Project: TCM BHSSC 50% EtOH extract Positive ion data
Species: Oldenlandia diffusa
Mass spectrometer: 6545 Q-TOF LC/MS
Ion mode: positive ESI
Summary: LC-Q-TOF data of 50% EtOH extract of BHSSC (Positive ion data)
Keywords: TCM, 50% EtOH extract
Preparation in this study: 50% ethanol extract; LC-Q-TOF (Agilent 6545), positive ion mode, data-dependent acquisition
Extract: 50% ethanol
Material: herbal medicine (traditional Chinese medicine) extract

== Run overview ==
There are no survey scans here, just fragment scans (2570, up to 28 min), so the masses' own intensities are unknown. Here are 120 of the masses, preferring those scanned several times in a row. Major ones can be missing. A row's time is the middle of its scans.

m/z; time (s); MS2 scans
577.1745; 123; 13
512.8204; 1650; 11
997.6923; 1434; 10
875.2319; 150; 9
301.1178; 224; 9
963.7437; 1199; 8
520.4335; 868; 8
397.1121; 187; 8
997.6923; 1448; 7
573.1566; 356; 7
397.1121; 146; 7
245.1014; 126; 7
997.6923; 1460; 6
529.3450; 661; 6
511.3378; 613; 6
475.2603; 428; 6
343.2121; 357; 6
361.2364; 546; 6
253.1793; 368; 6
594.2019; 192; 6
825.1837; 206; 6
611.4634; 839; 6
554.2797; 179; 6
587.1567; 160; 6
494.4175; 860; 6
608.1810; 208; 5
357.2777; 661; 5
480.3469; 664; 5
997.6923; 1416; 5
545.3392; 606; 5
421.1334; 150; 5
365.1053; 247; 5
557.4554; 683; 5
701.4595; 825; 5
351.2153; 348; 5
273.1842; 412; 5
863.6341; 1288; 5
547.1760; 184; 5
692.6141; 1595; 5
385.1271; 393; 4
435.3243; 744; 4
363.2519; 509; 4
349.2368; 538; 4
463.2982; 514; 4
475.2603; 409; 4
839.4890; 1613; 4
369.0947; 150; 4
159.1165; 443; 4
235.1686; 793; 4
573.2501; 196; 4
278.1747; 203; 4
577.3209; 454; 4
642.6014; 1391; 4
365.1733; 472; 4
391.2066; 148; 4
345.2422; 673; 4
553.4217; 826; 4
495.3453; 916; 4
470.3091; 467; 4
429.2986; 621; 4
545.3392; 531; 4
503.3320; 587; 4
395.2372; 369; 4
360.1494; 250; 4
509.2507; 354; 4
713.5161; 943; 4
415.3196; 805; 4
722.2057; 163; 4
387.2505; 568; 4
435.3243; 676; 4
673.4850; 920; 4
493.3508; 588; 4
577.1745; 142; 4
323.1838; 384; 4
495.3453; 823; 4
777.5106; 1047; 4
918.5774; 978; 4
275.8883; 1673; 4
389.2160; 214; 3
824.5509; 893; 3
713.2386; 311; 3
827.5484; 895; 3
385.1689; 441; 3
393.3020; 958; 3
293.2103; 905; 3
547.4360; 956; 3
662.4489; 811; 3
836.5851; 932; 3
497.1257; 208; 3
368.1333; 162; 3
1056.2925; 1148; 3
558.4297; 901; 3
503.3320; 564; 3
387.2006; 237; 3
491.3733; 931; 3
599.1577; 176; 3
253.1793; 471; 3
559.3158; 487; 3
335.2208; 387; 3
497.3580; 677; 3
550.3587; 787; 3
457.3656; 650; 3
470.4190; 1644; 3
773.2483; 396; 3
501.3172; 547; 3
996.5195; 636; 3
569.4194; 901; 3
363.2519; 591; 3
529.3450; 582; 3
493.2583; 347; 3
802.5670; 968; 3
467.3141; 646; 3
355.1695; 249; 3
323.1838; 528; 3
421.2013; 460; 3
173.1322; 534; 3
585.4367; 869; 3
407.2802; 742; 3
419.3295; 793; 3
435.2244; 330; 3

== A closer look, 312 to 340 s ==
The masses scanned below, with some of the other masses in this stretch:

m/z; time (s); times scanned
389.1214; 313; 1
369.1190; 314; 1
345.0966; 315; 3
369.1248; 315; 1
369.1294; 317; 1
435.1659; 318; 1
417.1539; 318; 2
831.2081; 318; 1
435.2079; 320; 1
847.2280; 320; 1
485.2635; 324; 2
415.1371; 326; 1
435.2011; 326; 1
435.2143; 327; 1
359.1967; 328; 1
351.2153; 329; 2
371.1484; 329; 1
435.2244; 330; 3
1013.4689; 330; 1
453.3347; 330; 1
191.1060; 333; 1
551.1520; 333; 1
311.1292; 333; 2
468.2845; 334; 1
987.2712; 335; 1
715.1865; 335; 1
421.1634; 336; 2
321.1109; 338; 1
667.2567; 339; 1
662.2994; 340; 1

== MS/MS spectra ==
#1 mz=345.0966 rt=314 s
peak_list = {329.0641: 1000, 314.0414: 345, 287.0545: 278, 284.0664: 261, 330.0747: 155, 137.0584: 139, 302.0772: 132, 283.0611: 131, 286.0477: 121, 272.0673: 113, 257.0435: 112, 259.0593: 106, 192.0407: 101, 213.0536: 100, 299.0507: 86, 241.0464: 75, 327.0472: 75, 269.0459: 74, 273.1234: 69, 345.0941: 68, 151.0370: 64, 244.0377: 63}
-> C18H17O7+; most likely C18H16O7 as [M+H]+. No structure assigned.
Chance of each structure for C18H16O7 [M+H]+:
  16% Pachypodol, COc1cc(O)c2c(=O)c(OC)c(-c3ccc(O)c(OC)c3)oc2c1
  10% Ayanin, COc1cc(O)c2c(=O)c(OC)c(-c3ccc(OC)c(O)c3)oc2c1
  7% COc1ccc(-c2oc3cc(O)cc(O)c3c(=O)c2OC)cc1OC
  5% Quercetin 3,5,3'-trimethyl ether, COc1cc(-c2oc3cc(O)cc(OC)c3c(=O)c2OC)ccc1O
  62% other
Fragment ions:
  137.0584 C8H9O2+
  151.0370 C8H7O3+
  213.0536 C13H9O3+
  257.0435 C14H9O5+ loss of C4H8O2
  259.0593 C14H11O5+ loss of C4H6O2
  269.0459 C15H9O5+ loss of C3H8O2
  283.0611 C16H11O5+ loss of C2H6O2
  287.0545 C15H11O6+ loss of C3H6O
  329.0641 C17H13O7+ loss of CH4
  345.0941 C18H17O7+ (precursor)

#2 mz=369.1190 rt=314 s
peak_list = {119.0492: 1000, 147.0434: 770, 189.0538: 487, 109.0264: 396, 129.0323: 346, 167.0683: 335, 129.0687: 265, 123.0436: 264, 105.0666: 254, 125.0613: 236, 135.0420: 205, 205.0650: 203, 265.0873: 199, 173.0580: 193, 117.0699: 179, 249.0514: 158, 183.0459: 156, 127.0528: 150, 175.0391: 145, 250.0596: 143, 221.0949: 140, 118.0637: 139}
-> Mass differences fit C6H12O6 to 189.0538. By mass alone: 117.0699 C9H9+. Tentative formulas, best first: C18H17N4O5+ 0.19. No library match.

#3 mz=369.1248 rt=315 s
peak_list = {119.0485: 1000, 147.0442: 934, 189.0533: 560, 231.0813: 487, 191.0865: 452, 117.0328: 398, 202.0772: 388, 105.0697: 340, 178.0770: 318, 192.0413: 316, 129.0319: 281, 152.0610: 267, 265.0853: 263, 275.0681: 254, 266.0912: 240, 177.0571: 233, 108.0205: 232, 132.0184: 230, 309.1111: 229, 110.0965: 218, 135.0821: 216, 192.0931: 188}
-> By mass alone: 110.0965 C7H12N+, 105.0697 C8H9+. Formula: undetermined. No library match.

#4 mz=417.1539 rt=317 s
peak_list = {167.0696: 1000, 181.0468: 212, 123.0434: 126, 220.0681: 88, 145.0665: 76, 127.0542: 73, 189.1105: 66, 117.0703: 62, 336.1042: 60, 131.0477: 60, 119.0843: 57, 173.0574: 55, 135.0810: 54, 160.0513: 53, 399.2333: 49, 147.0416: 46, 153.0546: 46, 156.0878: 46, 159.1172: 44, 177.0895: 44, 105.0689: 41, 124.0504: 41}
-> Best ion formula, uncertain: C22H25O8+.
Fragment ions:
  105.0689 C8H9+
  117.0703 C9H9+
  119.0843 C9H11+
  123.0434 C7H7O2+
  127.0542 C10H7+
  131.0477 C9H7O+
  135.0810 C9H11O+
  153.0546 C8H9O3+
  159.1172 C12H15+
  167.0696 C9H11O3+
  177.0895 C11H13O2+
  189.1105 C9H17O4+

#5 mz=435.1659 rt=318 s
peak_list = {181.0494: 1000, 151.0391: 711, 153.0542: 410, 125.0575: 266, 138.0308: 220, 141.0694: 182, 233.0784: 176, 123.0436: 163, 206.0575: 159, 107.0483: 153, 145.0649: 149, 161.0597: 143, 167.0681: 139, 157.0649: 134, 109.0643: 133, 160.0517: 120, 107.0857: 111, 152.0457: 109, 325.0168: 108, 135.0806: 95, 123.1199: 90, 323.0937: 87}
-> Best ion formula, uncertain: C22H27O9+.
Chance of each structure for C22H26O9 [M+H]+:
  20% Ciwujiatone, COc1cc(C(=O)C2COC(c3cc(OC)c(O)c(OC)c3)C2CO)cc(OC)c1O
  5% Inflatin D, COc1cc(=O)oc2c1C(OC1OC(C)C(C)c3oc(=O)cc(OC)c31)OC(C)C2C
  75% other
Fragment ions:
  107.0483 C7H7O+
  107.0857 C8H11+
  109.0643 C7H9O+
  123.0436 C7H7O2+
  135.0806 C9H11O+
  141.0694 C11H9+
  145.0649 C10H9O+
  151.0391 C8H7O3+
  153.0542 C8H9O3+
  157.0649 C11H9O+
  161.0597 C10H9O2+
  181.0494 C9H9O4+
  233.0784 C13H13O4+

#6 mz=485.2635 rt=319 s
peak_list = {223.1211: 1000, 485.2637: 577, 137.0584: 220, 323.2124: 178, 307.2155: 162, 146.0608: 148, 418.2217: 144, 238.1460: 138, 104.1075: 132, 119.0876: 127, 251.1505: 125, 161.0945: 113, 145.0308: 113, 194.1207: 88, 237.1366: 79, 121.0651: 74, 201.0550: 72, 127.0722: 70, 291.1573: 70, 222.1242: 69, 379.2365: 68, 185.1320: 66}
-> Mass differences fit C6H10O5 to 323.2124. By mass alone: 104.1075 C5H14NO+. Formula: undetermined. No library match.

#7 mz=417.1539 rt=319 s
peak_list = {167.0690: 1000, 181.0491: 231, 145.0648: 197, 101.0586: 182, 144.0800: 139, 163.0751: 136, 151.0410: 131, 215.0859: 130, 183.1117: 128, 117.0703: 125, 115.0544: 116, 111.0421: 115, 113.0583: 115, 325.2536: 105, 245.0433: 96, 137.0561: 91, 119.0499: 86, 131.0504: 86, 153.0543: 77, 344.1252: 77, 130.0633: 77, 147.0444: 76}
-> By mass alone: 117.0703 C9H9+, 115.0544 C9H7+. Formula: undetermined. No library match.

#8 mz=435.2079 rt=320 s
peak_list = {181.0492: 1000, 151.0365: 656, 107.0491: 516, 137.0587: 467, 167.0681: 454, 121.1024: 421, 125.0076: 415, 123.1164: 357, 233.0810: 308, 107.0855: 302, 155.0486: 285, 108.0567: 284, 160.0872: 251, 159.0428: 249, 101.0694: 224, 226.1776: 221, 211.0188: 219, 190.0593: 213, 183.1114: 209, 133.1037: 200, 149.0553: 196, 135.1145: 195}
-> By mass alone: 123.1164 C9H15+, 107.0855 C8H11+, 101.0694 C4H9N2O+. Formula: undetermined. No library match.

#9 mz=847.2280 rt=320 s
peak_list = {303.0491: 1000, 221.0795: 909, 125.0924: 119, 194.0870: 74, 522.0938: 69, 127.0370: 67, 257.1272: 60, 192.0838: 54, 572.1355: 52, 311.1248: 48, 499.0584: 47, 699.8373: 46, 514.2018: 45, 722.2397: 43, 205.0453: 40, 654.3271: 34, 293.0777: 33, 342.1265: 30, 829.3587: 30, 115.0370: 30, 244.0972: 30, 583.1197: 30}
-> Best ion formula, uncertain: C39H43O21+.
Chance of each structure for C39H42O21 [M+H]+:
  38% CC1OC(OCC2OC(Oc3c(-c4ccc(O)c(O)c4)oc4cc(O)cc(O)c4c3=O)C(OC3OCC(O)(COC(=O)c4ccccc4)C3O)C(O)C2O)C(O)C(O)C1O
  62% other
Fragment ions:
  221.0795 C12H13O4+
  303.0491 C15H11O7+
  311.1248 C19H19O4+
  499.0584 C16H19O18+

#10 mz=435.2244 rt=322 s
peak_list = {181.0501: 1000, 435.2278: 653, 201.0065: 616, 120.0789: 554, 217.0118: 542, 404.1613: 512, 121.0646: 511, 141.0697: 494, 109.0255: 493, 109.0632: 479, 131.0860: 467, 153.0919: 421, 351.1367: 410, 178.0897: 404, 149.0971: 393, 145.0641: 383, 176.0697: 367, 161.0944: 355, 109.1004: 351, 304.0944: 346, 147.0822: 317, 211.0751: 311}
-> By mass alone: 153.0919 C9H13O2+, 141.0697 C11H9+, 131.0860 C10H11+. Formula: undetermined. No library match.

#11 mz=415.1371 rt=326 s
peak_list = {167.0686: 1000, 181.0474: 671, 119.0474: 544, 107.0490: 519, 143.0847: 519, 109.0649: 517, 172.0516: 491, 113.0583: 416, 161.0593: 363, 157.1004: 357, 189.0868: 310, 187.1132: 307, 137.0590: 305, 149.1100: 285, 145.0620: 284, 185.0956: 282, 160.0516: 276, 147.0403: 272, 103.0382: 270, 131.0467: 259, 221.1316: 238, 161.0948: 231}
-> By mass alone: 157.1004 C12H13+, 103.0382 C4H7O3+. Tentative formulas, best first: C20H24NaO8+ 0.22. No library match.

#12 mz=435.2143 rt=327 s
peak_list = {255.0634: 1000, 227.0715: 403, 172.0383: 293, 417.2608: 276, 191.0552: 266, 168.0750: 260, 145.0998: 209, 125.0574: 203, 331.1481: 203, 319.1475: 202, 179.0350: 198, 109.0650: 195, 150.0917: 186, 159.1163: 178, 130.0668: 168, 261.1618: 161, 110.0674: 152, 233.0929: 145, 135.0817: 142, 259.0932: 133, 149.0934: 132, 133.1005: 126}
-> By mass alone: 159.1163 C12H15+, 150.0917 C9H12NO+, 133.1005 C10H13+. Formula: undetermined. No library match.

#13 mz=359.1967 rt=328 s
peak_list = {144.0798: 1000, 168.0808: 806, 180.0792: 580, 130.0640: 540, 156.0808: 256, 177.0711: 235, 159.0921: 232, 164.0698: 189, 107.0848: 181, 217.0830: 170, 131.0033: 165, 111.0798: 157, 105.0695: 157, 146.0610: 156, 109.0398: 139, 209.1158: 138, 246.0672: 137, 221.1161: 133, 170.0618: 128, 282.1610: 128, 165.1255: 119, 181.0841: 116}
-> C20H27N2O4+; most likely C20H26N2O4 as [M+H]+. No structure assigned.
Fragment ions:
  105.0695 C8H9+
  107.0848 C8H11+
  109.0398 C5H5N2O+
  111.0798 C7H11O+
  130.0640 C9H8N+
  144.0798 C10H10N+
  156.0808 C11H10N+
  159.0921 C10H11N2+
  164.0698 C9H10NO2+
  165.1255 C11H17O+
  168.0808 C12H10N+
  180.0792 C13H10N+
  209.1158 C12H17O3+
  221.1161 C13H17O3+

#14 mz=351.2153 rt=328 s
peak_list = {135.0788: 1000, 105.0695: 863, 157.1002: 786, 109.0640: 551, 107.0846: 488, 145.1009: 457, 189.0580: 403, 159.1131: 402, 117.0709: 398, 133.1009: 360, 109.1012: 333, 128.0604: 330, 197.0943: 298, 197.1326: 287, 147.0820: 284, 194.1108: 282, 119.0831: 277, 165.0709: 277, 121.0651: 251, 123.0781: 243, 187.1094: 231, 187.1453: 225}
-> C20H31O5+; most likely C20H30O5 as [M+H]+. No structure assigned.
Fragment ions:
  105.0695 C8H9+
  107.0846 C8H11+
  109.0640 C7H9O+
  109.1012 C8H13+
  117.0709 C9H9+
  121.0651 C8H9O+
  133.1009 C10H13+
  135.0788 C9H11O+
  145.1009 C11H13+
  157.1002 C12H13+
  187.1094 C13H15O+

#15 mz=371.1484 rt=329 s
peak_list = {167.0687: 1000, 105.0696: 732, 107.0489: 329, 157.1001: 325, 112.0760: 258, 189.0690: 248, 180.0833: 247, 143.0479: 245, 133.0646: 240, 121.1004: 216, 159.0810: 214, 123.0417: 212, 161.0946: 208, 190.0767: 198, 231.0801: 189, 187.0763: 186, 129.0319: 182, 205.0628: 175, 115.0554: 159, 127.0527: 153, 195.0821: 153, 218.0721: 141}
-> By mass alone: 105.0696 C8H9+. Formula: undetermined. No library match.

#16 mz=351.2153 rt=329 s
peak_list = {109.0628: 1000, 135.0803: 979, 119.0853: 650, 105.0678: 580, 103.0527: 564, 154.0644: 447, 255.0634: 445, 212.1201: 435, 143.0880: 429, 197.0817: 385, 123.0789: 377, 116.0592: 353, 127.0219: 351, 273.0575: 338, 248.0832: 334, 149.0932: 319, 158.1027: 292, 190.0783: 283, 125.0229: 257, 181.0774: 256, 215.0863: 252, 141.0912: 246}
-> C20H31O5+; most likely C20H30O5 as [M+H]+. No structure assigned. Much of the strong signal is not assigned to this ion.

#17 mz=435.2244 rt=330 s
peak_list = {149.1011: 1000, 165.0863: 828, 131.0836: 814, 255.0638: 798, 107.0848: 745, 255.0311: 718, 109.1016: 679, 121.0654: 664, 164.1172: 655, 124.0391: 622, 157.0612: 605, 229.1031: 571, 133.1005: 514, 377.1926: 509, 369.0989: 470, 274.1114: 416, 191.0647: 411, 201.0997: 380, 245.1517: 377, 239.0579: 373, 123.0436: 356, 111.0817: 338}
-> By mass alone: 133.1005 C10H13+, 121.0654 C8H9O+, 109.1016 C8H13+. Formula: undetermined. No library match.

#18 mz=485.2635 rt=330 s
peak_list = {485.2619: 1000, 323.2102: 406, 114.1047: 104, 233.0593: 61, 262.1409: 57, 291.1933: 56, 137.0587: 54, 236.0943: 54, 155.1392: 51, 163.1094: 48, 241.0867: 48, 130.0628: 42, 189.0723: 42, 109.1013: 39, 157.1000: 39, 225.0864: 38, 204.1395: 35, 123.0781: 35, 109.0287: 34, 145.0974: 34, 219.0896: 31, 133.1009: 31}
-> Mass differences fit C6H10O5 to 323.2102. By mass alone: 133.1009 C10H13+, 109.1013 C8H13+. Formula: undetermined. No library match.

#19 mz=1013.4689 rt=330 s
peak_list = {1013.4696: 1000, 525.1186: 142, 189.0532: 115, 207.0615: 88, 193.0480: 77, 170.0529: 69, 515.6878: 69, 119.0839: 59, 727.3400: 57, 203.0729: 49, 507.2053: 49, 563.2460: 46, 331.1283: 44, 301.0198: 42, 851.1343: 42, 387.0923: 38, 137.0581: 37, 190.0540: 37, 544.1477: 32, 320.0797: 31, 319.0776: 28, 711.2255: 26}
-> Best ion formula, uncertain: C48H78KO20+. Another ion of the same compound would help confirm this.
Fragment ions:
  119.0839 C9H11+
  137.0581 C8H9O2+
  193.0480 C10H9O4+
  301.0198 C11H9O10+
  331.1283 C17H24KO4+
  387.0923 C16H19O11+
  1013.4696 C48H78KO20+ (precursor)

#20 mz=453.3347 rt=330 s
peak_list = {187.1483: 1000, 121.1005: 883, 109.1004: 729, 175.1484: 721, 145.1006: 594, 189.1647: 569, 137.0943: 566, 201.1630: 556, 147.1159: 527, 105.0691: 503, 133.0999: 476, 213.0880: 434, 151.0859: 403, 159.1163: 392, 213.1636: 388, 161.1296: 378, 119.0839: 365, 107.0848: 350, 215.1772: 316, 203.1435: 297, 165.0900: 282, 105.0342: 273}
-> Best ion formula, uncertain: C30H45O3+.
Fragment ions:
  105.0342 C7H5O+
  105.0691 C8H9+
  107.0848 C8H11+
  109.1004 C8H13+
  119.0839 C9H11+
  121.1005 C9H13+
  133.0999 C10H13+
  137.0943 C9H13O+
  145.1006 C11H13+
  147.1159 C11H15+
  159.1163 C12H15+
  165.0900 C10H13O2+
  175.1484 C13H19+
  187.1483 C14H19+
  189.1647 C14H21+
  201.1630 C15H21+
  203.1435 C14H19O+
  213.1636 C16H21+
  215.1772 C16H23+

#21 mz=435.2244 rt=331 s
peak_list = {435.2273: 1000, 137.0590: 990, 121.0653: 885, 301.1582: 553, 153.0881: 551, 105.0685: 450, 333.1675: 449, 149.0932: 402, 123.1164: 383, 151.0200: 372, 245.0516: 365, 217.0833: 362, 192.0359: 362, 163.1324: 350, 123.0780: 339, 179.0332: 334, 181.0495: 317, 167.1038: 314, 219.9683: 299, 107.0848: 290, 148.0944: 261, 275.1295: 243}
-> By mass alone: 163.1324 C8H19O3+, 123.1164 C9H15+, 121.0653 C8H9O+. Formula: undetermined. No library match.

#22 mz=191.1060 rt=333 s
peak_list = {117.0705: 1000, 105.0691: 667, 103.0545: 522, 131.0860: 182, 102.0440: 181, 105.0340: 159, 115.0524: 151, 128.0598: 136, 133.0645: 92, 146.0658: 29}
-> C12H15O2+; most likely C12H14O2 as [M+H]+. No structure assigned.
Fragment ions:
  103.0545 C8H7+ loss of C4H8O2
  105.0340 C7H5O+ loss of C5H10O
  105.0691 C8H9+ loss of C4H6O2
  115.0524 C9H7+ loss of C3H8O2
  117.0705 C9H9+ loss of C3H6O2
  131.0860 C10H11+ loss of C2H4O2
  133.0645 C9H9O+ loss of C3H6O

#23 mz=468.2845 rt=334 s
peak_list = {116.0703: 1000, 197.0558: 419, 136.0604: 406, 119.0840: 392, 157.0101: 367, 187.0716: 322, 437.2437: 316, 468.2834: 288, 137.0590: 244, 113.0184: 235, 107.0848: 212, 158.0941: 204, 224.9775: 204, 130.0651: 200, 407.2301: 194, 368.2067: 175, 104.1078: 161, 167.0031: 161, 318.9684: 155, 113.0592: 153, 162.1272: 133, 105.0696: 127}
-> Mass differences fit CH5N to 437.2437. By mass alone: 162.1272 C11H16N+, 130.0651 C9H8N+, 116.0703 C5H10NO2+, 105.0696 C8H9+, 104.1078 C5H14NO+. Possible markers: 130.0651 (indole methylene), 104.1078 (choline). Formula: undetermined. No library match.

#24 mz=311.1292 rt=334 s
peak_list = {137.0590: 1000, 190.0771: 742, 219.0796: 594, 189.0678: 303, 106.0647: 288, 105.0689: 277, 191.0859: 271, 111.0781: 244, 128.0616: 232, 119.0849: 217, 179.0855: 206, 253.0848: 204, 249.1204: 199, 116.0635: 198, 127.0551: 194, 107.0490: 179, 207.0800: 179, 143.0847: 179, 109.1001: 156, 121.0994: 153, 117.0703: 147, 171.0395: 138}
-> Mass differences fit C5H8O4 to 179.0855. By mass alone: 119.0849 C9H11+, 117.0703 C9H9+, 106.0647 C7H8N+. Formula: undetermined. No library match.

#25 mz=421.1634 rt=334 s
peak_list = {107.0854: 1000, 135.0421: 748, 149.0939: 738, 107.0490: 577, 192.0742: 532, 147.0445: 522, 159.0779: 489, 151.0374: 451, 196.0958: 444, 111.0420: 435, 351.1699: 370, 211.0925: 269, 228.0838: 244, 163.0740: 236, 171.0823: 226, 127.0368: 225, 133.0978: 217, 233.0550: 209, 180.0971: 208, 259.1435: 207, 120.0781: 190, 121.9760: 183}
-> By mass alone: 107.0854 C8H11+. Formula: undetermined. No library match.

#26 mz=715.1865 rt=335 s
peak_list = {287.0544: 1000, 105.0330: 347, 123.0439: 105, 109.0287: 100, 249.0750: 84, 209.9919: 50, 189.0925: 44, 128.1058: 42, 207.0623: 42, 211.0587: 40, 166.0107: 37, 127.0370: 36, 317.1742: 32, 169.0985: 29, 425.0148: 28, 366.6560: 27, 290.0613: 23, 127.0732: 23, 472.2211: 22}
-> Composition C34H35O17+; not identified further.
Fragment ions:
  105.0330 C7H5O+
  109.0287 C6H5O2+
  123.0439 C7H7O2+
  211.0587 C10H11O5+
  249.0750 C13H13O5+
  287.0544 C15H11O6+

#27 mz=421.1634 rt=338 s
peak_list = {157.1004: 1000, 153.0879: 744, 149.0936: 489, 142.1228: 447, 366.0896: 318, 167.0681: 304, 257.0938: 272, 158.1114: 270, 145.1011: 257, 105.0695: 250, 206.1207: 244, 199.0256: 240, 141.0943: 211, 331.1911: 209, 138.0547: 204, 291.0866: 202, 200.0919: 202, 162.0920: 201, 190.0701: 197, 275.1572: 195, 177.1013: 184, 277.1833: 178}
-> By mass alone: 157.1004 C12H13+, 145.1011 C11H13+, 105.0695 C8H9+. Formula: undetermined. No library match.

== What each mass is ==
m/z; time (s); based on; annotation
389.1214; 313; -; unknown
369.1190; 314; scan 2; unknown
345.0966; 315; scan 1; probably C18H16O7 [M+H]+
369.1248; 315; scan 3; unknown
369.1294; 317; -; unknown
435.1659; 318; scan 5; tentatively C22H27O9+
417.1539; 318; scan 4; tentatively C22H25O8+
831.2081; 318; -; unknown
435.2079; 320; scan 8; unknown
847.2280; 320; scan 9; tentatively C39H43O21+
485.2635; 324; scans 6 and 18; unknown
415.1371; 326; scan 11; unknown
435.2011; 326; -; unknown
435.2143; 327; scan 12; unknown
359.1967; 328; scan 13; probably C20H26N2O4 [M+H]+
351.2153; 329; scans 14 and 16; probably C20H30O5 [M+H]+
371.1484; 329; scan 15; unknown
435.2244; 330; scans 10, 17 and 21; unknown
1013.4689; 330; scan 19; tentatively C48H78KO20+
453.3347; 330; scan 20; tentatively C30H45O3+
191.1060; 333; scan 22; probably C12H14O2 [M+H]+
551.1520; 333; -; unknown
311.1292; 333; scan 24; unknown
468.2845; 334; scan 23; unknown
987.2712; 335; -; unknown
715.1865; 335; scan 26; C34H35O17+
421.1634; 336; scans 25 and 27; unknown
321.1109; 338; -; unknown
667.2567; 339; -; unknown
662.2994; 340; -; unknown